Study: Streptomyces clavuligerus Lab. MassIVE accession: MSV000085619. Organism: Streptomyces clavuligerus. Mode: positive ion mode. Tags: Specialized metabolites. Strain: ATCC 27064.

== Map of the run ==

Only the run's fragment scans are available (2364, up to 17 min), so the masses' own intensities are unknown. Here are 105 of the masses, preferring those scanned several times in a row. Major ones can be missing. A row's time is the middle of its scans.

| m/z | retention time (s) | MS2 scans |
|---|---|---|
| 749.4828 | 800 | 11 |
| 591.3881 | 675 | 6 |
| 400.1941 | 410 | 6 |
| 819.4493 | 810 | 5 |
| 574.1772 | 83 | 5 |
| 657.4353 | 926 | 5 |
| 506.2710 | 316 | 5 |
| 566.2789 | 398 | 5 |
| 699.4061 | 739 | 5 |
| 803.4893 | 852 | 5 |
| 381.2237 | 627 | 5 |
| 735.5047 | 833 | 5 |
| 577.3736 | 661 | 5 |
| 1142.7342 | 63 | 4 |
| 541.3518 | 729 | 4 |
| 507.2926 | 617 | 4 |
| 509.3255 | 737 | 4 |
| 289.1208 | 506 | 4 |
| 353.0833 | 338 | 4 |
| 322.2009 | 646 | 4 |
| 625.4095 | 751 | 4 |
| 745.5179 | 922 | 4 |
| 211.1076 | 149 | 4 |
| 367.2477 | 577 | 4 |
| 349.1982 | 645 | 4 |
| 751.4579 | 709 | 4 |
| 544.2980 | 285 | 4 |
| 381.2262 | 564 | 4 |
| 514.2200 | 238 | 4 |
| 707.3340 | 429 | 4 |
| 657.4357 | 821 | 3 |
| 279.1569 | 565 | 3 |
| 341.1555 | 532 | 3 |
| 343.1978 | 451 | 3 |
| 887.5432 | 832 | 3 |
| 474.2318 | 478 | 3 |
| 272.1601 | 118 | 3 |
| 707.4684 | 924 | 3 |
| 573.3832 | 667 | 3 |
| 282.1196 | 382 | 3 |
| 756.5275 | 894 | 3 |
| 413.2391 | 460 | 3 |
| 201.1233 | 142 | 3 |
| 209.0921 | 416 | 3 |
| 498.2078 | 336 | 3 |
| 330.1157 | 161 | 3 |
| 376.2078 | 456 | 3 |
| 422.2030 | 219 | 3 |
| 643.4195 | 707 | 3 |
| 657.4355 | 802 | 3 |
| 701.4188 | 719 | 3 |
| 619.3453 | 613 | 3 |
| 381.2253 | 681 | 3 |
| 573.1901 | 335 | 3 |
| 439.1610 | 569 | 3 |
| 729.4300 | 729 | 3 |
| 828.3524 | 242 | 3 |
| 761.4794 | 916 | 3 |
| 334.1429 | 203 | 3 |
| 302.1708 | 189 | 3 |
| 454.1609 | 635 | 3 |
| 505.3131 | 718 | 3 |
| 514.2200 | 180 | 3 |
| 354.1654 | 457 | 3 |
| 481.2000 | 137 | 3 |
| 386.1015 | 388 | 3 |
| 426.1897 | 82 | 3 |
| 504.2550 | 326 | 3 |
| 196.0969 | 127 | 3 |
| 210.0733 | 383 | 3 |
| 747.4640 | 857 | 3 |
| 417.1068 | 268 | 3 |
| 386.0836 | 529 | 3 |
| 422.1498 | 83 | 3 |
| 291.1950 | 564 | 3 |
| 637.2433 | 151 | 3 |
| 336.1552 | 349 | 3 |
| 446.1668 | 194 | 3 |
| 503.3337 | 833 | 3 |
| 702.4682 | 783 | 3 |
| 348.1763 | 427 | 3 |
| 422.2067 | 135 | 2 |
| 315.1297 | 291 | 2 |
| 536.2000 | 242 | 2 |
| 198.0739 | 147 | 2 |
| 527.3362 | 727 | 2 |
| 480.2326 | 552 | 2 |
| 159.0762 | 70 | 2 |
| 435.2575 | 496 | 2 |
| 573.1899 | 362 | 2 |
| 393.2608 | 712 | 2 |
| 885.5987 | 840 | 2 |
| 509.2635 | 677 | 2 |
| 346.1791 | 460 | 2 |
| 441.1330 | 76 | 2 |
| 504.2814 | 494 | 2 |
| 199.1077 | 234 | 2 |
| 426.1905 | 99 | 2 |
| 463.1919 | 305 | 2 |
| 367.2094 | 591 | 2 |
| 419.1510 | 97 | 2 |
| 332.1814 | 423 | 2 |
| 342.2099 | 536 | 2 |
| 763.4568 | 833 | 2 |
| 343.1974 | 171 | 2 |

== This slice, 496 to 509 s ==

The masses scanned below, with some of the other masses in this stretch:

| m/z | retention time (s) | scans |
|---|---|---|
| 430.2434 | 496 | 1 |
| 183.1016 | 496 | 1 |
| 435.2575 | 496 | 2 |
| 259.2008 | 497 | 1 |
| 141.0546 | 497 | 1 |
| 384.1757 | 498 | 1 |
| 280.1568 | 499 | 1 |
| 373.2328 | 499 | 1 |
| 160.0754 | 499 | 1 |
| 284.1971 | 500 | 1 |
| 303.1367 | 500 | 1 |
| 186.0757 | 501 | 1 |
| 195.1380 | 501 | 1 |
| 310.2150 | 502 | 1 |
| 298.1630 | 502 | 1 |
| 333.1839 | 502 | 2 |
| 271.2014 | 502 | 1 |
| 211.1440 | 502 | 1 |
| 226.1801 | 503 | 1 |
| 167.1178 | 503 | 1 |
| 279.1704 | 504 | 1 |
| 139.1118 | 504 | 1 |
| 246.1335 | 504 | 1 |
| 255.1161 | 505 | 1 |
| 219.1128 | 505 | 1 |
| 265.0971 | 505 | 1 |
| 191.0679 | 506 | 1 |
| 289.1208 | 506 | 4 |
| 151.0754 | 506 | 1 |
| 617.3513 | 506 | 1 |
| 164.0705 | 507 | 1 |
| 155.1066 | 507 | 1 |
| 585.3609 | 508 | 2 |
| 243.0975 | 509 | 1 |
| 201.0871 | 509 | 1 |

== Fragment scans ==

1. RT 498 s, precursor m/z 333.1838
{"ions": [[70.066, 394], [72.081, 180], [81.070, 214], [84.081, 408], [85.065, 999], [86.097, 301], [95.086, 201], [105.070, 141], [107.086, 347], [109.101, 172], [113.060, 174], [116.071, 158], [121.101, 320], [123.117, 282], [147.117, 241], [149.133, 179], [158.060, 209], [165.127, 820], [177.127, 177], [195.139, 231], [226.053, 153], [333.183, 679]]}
Tentative composition C15H29N2O4S+. Confidence 0.63.
Peak assignments:
- 333.183: precursor
- 195.139: C12H19O2+
- 177.127: C12H17O+
- 165.127: C11H17O+
- 158.060: C10H8NO+
- 149.133: C11H17+
- 147.117: C11H15+
- 123.117: C9H15+
- 121.101: C9H13+
- 116.071: C5H10NO2+
- 113.060: C6H9O2+
- 109.101: C8H13+
- 107.086: C8H11+
- 105.070: C8H9+
- 95.086: C7H11+
- 86.097: C5H12N+
- 85.065: C5H9O+
- 84.081: C5H10N+
- 81.070: C6H9+
- 72.081: C4H10N+
- 70.066: C4H8N+

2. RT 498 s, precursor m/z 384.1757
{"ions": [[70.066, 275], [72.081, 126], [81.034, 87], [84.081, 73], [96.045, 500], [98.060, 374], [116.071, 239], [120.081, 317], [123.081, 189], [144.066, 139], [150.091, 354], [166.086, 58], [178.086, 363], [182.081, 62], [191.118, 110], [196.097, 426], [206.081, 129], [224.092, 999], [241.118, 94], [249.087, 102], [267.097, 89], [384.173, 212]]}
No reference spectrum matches. Formula candidates: C17H26N3O7+, score 0.68. If right, neutral C17H25N3O7, [M+H]+. If C17H26N3O7+: peaks explained: 267.097 C12H15N2O5+, 249.087 C12H13N2O4+, 241.118 C11H17N2O4+, 224.092 C11H14NO4+, 206.081 C11H12NO3+, 196.097 C10H14NO3+, 191.118 C11H15N2O+, 182.081 C9H12NO3+, 178.086 C10H12NO2+, 166.086 C9H12NO2+, 150.091 C9H12NO+, 144.066 C6H10NO3+, 123.081 C8H11O+, 120.081 C8H10N+, 116.071 C5H10NO2+, 98.060 C5H8NO+, 96.045 C5H6NO+, 84.081 C5H10N+, 81.034 C5H5O+, 72.081 C4H10N+, 70.066 C4H8N+.

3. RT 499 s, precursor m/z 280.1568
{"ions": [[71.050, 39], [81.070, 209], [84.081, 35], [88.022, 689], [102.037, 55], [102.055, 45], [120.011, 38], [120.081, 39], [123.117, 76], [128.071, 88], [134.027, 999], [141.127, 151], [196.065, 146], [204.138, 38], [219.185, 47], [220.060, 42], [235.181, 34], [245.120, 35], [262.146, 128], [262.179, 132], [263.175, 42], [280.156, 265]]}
Likely formula C12H25NO4S ([M+H]+, ion C12H26NO4S+). Confidence 0.76.
Peak assignments:
- 280.156: precursor
- 196.065: C6H14NO4S+ (loss of C6H12)
- 141.127: C9H17O+
- 134.027: C4H8NO2S+
- 128.071: C6H10NO2+
- 123.117: C9H15+
- 102.055: C4H8NO2+
- 102.037: C4H8NS+
- 88.022: C3H6NS+
- 81.070: C6H9+

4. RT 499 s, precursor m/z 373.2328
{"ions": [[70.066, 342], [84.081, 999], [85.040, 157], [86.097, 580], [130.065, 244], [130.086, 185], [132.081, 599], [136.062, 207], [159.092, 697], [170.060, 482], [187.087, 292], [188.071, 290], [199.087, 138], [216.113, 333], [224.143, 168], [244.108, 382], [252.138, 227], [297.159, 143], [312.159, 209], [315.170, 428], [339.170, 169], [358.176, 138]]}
Tentative composition C18H33N2O6+. The call may need more than this one scan. Confidence 0.60.
Ranked candidates for C18H32N2O6 [M+H]+:
- O=C(O)CCCCC(=O)NCCCCCCNC(=O)CCCCC(=O)O, p=23%
- other, p=77%
Peak assignments:
- 224.143: C16H18N+
- 199.087: C12H11N2O+
- 188.071: C11H10NO2+
- 187.087: C11H11N2O+
- 170.060: C11H8NO+
- 159.092: C10H11N2+
- 132.081: C9H10N+
- 130.086: C6H12NO2+
- 130.065: C9H8N+
- 86.097: C5H12N+
- 85.040: C3H5N2O+
- 84.081: C5H10N+
- 70.066: C4H8N+

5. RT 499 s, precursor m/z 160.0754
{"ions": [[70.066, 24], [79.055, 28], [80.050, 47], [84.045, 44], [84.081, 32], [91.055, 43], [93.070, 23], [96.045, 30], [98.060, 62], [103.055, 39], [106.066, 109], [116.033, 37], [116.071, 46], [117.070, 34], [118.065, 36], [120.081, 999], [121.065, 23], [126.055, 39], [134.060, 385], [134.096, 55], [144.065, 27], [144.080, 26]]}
The ion is C10H10NO+. Confidence 0.95.
Peak assignments:
- 134.060: C8H8NO+ (loss of C2H2)
- 106.066: C7H8N+ (loss of C3H2O)
- 91.055: C7H7+ (loss of C3H3NO)
- 84.045: C4H6NO+ (loss of C6H4)
- 80.050: C5H6N+ (loss of C5H4O)

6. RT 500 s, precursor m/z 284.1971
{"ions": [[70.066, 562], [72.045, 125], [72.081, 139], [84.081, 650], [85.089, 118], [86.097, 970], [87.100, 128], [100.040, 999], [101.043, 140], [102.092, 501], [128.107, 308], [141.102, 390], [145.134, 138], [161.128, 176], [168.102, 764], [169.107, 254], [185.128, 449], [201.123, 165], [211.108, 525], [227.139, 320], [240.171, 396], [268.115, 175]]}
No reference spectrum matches. Formula candidates: C14H26N3O3+, score 0.20. Small ions: 161.128 C7H17N2O2+, 145.134 C7H17N2O+, 141.102 C7H13N2O+, 128.107 C7H14NO+, 102.092 C5H12NO+, 100.040 C4H6NO2+, 86.097 C5H12N+, 84.081 C5H10N+. Possible markers: 86.097 (leucine or isoleucine immonium), 84.081 (lysine or pipecolate immonium).

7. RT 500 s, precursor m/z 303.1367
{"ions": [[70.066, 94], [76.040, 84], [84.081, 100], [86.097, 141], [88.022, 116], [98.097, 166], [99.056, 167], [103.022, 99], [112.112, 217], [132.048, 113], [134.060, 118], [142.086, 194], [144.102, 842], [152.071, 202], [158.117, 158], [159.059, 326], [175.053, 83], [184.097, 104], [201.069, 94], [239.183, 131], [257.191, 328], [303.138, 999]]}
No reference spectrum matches. No formula scored well. Small ions: 158.117 C8H16NO2+, 152.071 C8H10NO2+, 144.102 C7H14NO2+, 142.086 C7H12NO2+, 112.112 C7H14N+, 99.056 C4H7N2O+, 98.097 C6H12N+, 86.097 C5H12N+, 84.081 C5H10N+, 76.040 C2H6NO2+. Possible markers: 86.097 (leucine or isoleucine immonium).

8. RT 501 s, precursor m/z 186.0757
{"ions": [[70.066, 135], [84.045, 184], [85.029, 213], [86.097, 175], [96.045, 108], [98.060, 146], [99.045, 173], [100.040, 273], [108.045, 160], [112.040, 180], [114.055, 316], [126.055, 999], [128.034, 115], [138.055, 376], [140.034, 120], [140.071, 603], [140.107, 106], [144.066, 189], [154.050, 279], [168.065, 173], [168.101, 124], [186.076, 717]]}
Likely formula C8H15NO6 ([M+H-2H2O]+, ion C8H12NO4+). This scan alone may not settle the call. Confidence 0.85.
Ranked candidates:
- N-acetylglucosamine, CC(=O)NC1C(O)OC(CO)C(O)C1O as [M+H-2H2O]+, p=20%
- N-Acetyl-D-Mannosamine, CC(=O)NC(C=O)C(O)C(O)C(O)CO as [M+H-2H2O]+, p=16%
- CC(=O)NC1C2OCC(O2)C(O)C1O as [M+H-H2O]+, p=6%
- 2-Acetamidoglucal, CC(=O)NC1=COC(CO)C(O)C1O as [M+H-H2O]+, p=3%
- other, p=55%
Peak assignments:
- 186.076: precursor
- 168.065: C8H10NO3+ (loss of H2O)
- 154.050: C7H8NO3+ (loss of CH4O)
- 144.066: C6H10NO3+ (loss of C2H2O)
- 140.071: C7H10NO2+ (loss of CH2O2)
- 140.034: C6H6NO3+ (loss of C2H6O)
- 138.055: C7H8NO2+ (loss of CH4O2)
- 128.034: C5H6NO3+ (loss of C3H6O)
- 126.055: C6H8NO2+ (loss of C2H4O2)
- 114.055: C5H8NO2+ (loss of C3H4O2)
- 112.040: C5H6NO2+ (loss of C3H6O2)
- 108.045: C6H6NO+ (loss of C2H6O3)
- 100.040: C4H6NO2+ (loss of C4H6O2)
- 99.045: C5H7O2+ (loss of C3H5NO2)
- 98.060: C5H8NO+ (loss of C3H4O3)
- 96.045: C5H6NO+ (loss of C3H6O3)
- 86.097: C5H12N+ (loss of C3O4)
- 85.029: C4H5O2+
- 84.045: C4H6NO+
- 70.066: C4H8N+

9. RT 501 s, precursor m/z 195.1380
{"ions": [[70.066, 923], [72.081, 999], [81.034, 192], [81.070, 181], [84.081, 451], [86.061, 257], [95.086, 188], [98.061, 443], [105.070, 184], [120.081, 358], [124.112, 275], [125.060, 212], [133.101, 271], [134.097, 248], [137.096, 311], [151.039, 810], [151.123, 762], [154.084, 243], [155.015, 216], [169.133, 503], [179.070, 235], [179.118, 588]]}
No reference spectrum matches. No formula scored well. Small ions: 151.123 C9H15N2+, 137.096 C9H13O+, 134.097 C9H12N+, 133.101 C10H13+, 125.060 C7H9O2+, 124.112 C8H14N+, 120.081 C8H10N+, 105.070 C8H9+, 95.086 C7H11+, 81.070 C6H9+, 81.034 C5H5O+. Possible markers: 120.081 (phenylalanine immonium).

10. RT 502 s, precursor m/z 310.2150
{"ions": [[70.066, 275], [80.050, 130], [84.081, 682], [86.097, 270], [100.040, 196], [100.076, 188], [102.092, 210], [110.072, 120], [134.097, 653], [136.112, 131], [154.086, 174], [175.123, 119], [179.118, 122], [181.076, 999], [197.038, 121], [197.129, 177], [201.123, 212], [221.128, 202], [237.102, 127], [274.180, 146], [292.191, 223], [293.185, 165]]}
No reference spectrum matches. No formula scored well. Small ions: 136.112 C9H14N+, 134.097 C9H12N+, 110.072 C5H8N3+, 102.092 C5H12NO+, 100.076 C5H10NO+, 100.040 C4H6NO2+, 86.097 C5H12N+, 84.081 C5H10N+, 80.050 C5H6N+. Possible markers: 86.097 (leucine or isoleucine immonium), 84.081 (lysine or pipecolate immonium).

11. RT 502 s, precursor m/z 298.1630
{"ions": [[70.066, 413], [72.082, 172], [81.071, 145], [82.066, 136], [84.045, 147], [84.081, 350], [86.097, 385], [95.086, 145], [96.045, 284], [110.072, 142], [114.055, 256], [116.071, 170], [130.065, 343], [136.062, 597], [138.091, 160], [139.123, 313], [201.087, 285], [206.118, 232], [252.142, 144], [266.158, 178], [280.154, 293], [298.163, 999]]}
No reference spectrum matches. No formula scored well. Small ions: 139.123 C8H15N2+, 138.091 C8H12NO+, 136.062 C5H6N5+, 130.065 C9H8N+, 116.071 C5H10NO2+, 114.055 C5H8NO2+, 110.072 C5H8N3+, 96.045 C5H6NO+, 95.086 C7H11+, 86.097 C5H12N+, 84.081 C5H10N+, 84.045 C4H6NO+. Possible markers: 136.062 (protonated adenine), 130.065 (indole methylene), 110.072 (histidine immonium).

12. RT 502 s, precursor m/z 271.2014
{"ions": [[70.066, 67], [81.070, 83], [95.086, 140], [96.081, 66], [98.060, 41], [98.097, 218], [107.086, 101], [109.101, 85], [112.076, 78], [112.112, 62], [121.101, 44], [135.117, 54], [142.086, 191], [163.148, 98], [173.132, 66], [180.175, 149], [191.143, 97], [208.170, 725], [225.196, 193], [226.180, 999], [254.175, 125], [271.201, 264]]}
Likely formula C14H26N2O3 ([M+H]+, ion C14H27N2O3+). Confidence 0.73.
Peak assignments:
- 271.201: precursor
- 254.175: C14H24NO3+ (loss of NH3)
- 226.180: C13H24NO2+ (loss of CH3NO)
- 225.196: C13H25N2O+ (loss of CH2O2)
- 208.170: C13H22NO+ (loss of CH5NO2)
- 191.143: C13H19O+
- 180.175: C12H22N+ (loss of C2H5NO3)
- 173.132: C13H17+
- 163.148: C12H19+
- 142.086: C7H12NO2+
- 135.117: C10H15+
- 121.101: C9H13+
- 112.112: C7H14N+
- 112.076: C6H10NO+
- 109.101: C8H13+
- 107.086: C8H11+
- 98.097: C6H12N+
- 98.060: C5H8NO+
- 96.081: C6H10N+
- 95.086: C7H11+
- 81.070: C6H9+
- 70.066: C4H8N+

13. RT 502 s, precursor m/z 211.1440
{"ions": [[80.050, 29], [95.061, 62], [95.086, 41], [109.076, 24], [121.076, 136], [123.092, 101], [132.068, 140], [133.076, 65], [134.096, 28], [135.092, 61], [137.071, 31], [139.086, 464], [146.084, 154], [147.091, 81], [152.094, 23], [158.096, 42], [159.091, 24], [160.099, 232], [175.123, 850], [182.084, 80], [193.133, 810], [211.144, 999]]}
Likely formula C11H18N2O2 ([M+H]+, ion C11H19N2O2+). Confidence 0.95.
Peak assignments:
- 211.144: precursor
- 193.133: C11H17N2O+ (loss of H2O)
- 175.123: C11H15N2+ (loss of 2 H2O)
- 160.099: C10H12N2+•
- 158.096: C11H12N+ (loss of 2 H2O + NH3)
- 147.091: C9H11N2+
- 146.084: C9H10N2+•
- 139.086: C7H11N2O+ (loss of C4H8O)
- 135.092: C8H11N2+ (loss of C3H8O2)
- 133.076: C8H9N2+
- 132.068: C8H8N2+•
- 123.092: C7H11N2+ (loss of C4H8O2)
- 121.076: C7H9N2+ (loss of C4H10O2)
- 95.086: C7H11+
- 95.061: C5H7N2+

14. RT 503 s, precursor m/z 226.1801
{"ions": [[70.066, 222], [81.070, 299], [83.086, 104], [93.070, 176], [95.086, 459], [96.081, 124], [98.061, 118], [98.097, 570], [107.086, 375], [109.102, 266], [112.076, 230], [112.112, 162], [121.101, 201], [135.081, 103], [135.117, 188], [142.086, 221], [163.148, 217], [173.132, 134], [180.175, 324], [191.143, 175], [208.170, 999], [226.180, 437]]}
The ion is C13H24NO2+. Confidence 0.97.
Peak assignments:
- 226.180: precursor
- 208.170: C13H22NO+ (loss of H2O)
- 191.143: C13H19O+ (loss of H2O + NH3)
- 180.175: C12H22N+ (loss of CH2O2)
- 173.132: C13H17+ (loss of 2 H2O + NH3)
- 163.148: C12H19+ (loss of CH5NO2)
- 142.086: C7H12NO2+ (loss of C6H12)
- 135.117: C10H15+ (loss of C3H9NO2)
- 121.101: C9H13+
- 112.112: C7H14N+
- 112.076: C6H10NO+
- 109.102: C8H13+
- 107.086: C8H11+
- 98.097: C6H12N+
- 98.061: C5H8NO+
- 96.081: C6H10N+
- 95.086: C7H11+
- 93.070: C7H9+
- 83.086: C6H11+
- 81.070: C6H9+
- 70.066: C4H8N+

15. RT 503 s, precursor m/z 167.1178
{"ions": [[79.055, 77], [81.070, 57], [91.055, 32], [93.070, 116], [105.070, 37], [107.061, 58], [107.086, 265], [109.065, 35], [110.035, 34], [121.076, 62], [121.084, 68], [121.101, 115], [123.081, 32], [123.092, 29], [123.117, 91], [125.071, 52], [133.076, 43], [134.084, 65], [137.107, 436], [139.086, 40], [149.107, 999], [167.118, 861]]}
The ion is C9H15N2O+. Confidence 0.99.
Peak assignments:
- 167.118: precursor
- 149.107: C9H13N2+ (loss of H2O)
- 139.086: C7H11N2O+ (loss of C2H4)
- 137.107: C8H13N2+ (loss of CH2O)
- 133.076: C8H9N2+
- 125.071: C6H9N2O+ (loss of C3H6)
- 121.076: C7H9N2+ (loss of C2H6O)
- 107.086: C8H11+ (loss of CH4N2O)
- 107.061: C6H7N2+ (loss of C3H8O)
- 93.070: C7H9+ (loss of C2H6N2O)
- 81.070: C6H9+ (loss of C3H6N2O)
- 79.055: C6H7+ (loss of C3H8N2O)

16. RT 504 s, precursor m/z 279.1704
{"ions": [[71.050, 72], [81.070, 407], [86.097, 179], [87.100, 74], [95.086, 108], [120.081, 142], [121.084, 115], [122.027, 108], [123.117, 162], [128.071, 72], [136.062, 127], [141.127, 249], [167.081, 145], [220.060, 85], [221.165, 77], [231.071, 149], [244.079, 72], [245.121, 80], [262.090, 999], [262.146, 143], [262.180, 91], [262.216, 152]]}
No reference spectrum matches. No formula scored well. Small ions: 141.127 C9H17O+, 128.071 C6H10NO2+, 123.117 C9H15+, 120.081 C8H10N+, 95.086 C7H11+, 86.097 C5H12N+, 81.070 C6H9+. Possible markers: 86.097 (leucine or isoleucine immonium).

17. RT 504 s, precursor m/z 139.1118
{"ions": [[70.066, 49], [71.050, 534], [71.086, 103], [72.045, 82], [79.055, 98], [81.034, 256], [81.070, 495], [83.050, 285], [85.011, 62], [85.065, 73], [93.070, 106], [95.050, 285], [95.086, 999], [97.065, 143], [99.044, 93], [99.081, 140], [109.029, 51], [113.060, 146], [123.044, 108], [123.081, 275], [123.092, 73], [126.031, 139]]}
The ion is C9H15O+. Confidence 0.99.
Peak assignments:
- 123.081: C8H11O+ (loss of CH4)
- 99.081: C6H11O+ (loss of C3H4)
- 97.065: C6H9O+ (loss of C3H6)
- 95.086: C7H11+ (loss of C2H4O)
- 95.050: C6H7O+ (loss of C3H8)
- 93.070: C7H9+ (loss of C2H6O)
- 85.065: C5H9O+ (loss of C4H6)
- 83.050: C5H7O+ (loss of C4H8)
- 81.070: C6H9+ (loss of C3H6O)
- 81.034: C5H5O+ (loss of C4H10)
- 79.055: C6H7+ (loss of C3H8O)
- 71.086: C5H11+ (loss of C4H4O)
- 71.050: C4H7O+ (loss of C5H8)

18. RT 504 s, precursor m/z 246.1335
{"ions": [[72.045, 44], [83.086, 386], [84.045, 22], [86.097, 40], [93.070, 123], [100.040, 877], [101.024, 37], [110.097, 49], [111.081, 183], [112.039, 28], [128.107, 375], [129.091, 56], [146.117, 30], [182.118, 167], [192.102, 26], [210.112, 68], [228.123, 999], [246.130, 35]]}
Likely formula C11H19NO5 ([M+H]+, ion C11H20NO5+). Confidence 0.98.
Ranked candidates for C11H19NO5 [M+H]+:
- O=C(O)CCCCCCNC(=O)CCC(=O)O (in silico), p=14%
- 6-(3-carboxypropanoylamino)-2-methylhexanoic acid, CC(CCCCNC(=O)CCC(=O)O)C(=O)O, p=5%
- other, p=81%
Peak assignments:
- 228.123: C11H18NO4+ (loss of H2O)
- 210.112: C11H16NO3+ (loss of 2 H2O)
- 182.118: C10H16NO2+ (loss of CH2O2 + H2O)
- 129.091: C7H13O2+
- 128.107: C7H14NO+
- 111.081: C7H11O+
- 110.097: C7H12N+
- 100.040: C4H6NO2+
- 93.070: C7H9+
- 83.086: C6H11+
- 72.045: C3H6NO+

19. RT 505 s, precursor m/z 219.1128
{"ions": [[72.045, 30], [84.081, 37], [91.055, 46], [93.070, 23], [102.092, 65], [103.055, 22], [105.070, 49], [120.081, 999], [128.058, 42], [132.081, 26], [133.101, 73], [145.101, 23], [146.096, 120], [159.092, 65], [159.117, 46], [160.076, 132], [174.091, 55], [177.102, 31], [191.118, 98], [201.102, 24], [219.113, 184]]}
Likely formula C12H14N2O2 ([M+H]+, ion C12H15N2O2+). Confidence 0.92.
Ranked candidates for C12H14N2O2 [M+H]+:
- Cyclo(L-Phe-Ala), CC1NC(=O)C(Cc2ccccc2)NC1=O, p=11%
- other, p=89%
Peak assignments:
- 219.113: precursor
- 191.118: C11H15N2O+ (loss of CO)
- 174.091: C11H12NO+ (loss of CH3NO)
- 160.076: C10H10NO+ (loss of C2H5NO)
- 159.092: C10H11N2+ (loss of C2H4O2)
- 146.096: C10H12N+ (loss of C2H3NO2)
- 133.101: C10H13+ (loss of C2H2N2O2)
- 120.081: C8H10N+ (loss of C4H5NO2)
- 105.070: C8H9+
- 91.055: C7H7+

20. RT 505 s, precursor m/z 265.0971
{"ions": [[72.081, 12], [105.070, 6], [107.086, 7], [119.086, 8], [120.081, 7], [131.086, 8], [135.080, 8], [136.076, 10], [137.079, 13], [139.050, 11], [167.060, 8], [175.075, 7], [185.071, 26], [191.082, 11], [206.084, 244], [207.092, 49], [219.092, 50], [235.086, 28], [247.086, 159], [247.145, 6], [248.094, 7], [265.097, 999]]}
Likely Perlolyrine, OCc1ccc(-c2nccc3c2[nH]c2ccccc23)o1 (C16H12N2O2, [M+H]+). Confidence 0.72.
Ranked candidates for C16H12N2O2 [M+H]+:
- Perlolyrine, OCc1ccc(-c2nccc3c2[nH]c2ccccc23)o1, p=72%
- other, p=28%
Peak assignments:
- 265.097: precursor
- 247.086: C16H11N2O+ (loss of H2O)
- 235.086: C15H11N2O+ (loss of CH2O)
- 219.092: C15H11N2+ (loss of CH2O2)
- 207.092: C14H11N2+ (loss of C2H2O2)
- 206.084: C14H10N2+•
- 185.071: C11H9N2O+ (loss of C5H4O)
- 139.050: C6H7N2O2+

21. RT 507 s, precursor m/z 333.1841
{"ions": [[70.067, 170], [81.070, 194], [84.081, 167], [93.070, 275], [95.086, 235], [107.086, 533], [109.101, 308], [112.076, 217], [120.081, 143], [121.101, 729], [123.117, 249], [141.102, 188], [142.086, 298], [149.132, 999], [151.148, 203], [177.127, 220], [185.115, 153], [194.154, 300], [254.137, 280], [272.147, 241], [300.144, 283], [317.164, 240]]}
Likely formula C15H28N2O4S ([M+H]+, ion C15H29N2O4S+). This scan alone may not settle the call. Confidence 0.90.
Peak assignments:
- 194.154: C12H20NO+
- 177.127: C12H17O+
- 151.148: C11H19+
- 149.132: C11H17+
- 142.086: C7H12NO2+
- 141.102: C7H13N2O+
- 123.117: C9H15+
- 121.101: C9H13+
- 120.081: C8H10N+
- 112.076: C6H10NO+
- 109.101: C8H13+
- 107.086: C8H11+
- 95.086: C7H11+
- 93.070: C7H9+
- 84.081: C5H10N+
- 81.070: C6H9+

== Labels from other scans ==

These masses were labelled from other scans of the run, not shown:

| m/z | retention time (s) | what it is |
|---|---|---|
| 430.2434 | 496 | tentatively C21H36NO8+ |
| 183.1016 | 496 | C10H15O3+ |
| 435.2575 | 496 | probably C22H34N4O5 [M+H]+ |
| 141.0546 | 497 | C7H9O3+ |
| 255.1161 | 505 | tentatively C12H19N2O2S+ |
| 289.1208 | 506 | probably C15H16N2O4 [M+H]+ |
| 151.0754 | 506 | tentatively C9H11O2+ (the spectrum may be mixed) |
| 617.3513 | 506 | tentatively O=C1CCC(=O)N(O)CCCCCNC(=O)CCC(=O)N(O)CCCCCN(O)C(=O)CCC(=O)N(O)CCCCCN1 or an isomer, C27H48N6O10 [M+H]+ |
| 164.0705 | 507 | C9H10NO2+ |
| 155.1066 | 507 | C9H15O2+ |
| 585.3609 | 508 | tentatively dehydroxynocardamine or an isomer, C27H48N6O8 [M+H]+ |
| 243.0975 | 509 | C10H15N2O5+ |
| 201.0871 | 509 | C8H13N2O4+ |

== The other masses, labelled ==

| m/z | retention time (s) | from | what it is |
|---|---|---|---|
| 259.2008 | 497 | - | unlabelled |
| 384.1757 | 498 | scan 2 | unlabelled |
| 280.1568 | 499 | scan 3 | probably C12H25NO4S [M+H]+ |
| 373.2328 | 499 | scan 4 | tentatively C18H33N2O6+ |
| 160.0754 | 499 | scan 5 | C10H10NO+ |
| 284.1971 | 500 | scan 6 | unlabelled |
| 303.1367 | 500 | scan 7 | unlabelled |
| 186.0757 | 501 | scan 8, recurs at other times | probably C8H15NO6 [M+H-2H2O]+ (perhaps background, or a peak's tail) |
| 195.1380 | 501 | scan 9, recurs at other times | unlabelled (perhaps background, or a peak's tail) |
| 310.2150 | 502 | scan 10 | unlabelled |
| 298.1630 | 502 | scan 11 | unlabelled |
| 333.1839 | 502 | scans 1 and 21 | probably C15H28N2O4S [M+H]+ |
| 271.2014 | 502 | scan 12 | probably C14H26N2O3 [M+H]+ |
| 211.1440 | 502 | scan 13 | probably C11H18N2O2 [M+H]+ |
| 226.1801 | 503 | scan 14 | C13H24NO2+ |
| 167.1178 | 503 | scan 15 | C9H15N2O+ |
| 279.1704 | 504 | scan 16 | unlabelled |
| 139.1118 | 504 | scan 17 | C9H15O+ |
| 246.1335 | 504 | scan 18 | probably C11H19NO5 [M+H]+ |
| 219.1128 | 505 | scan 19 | probably C12H14N2O2 [M+H]+ |
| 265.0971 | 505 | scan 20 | likely Perlolyrine, C16H12N2O2 [M+H]+ |
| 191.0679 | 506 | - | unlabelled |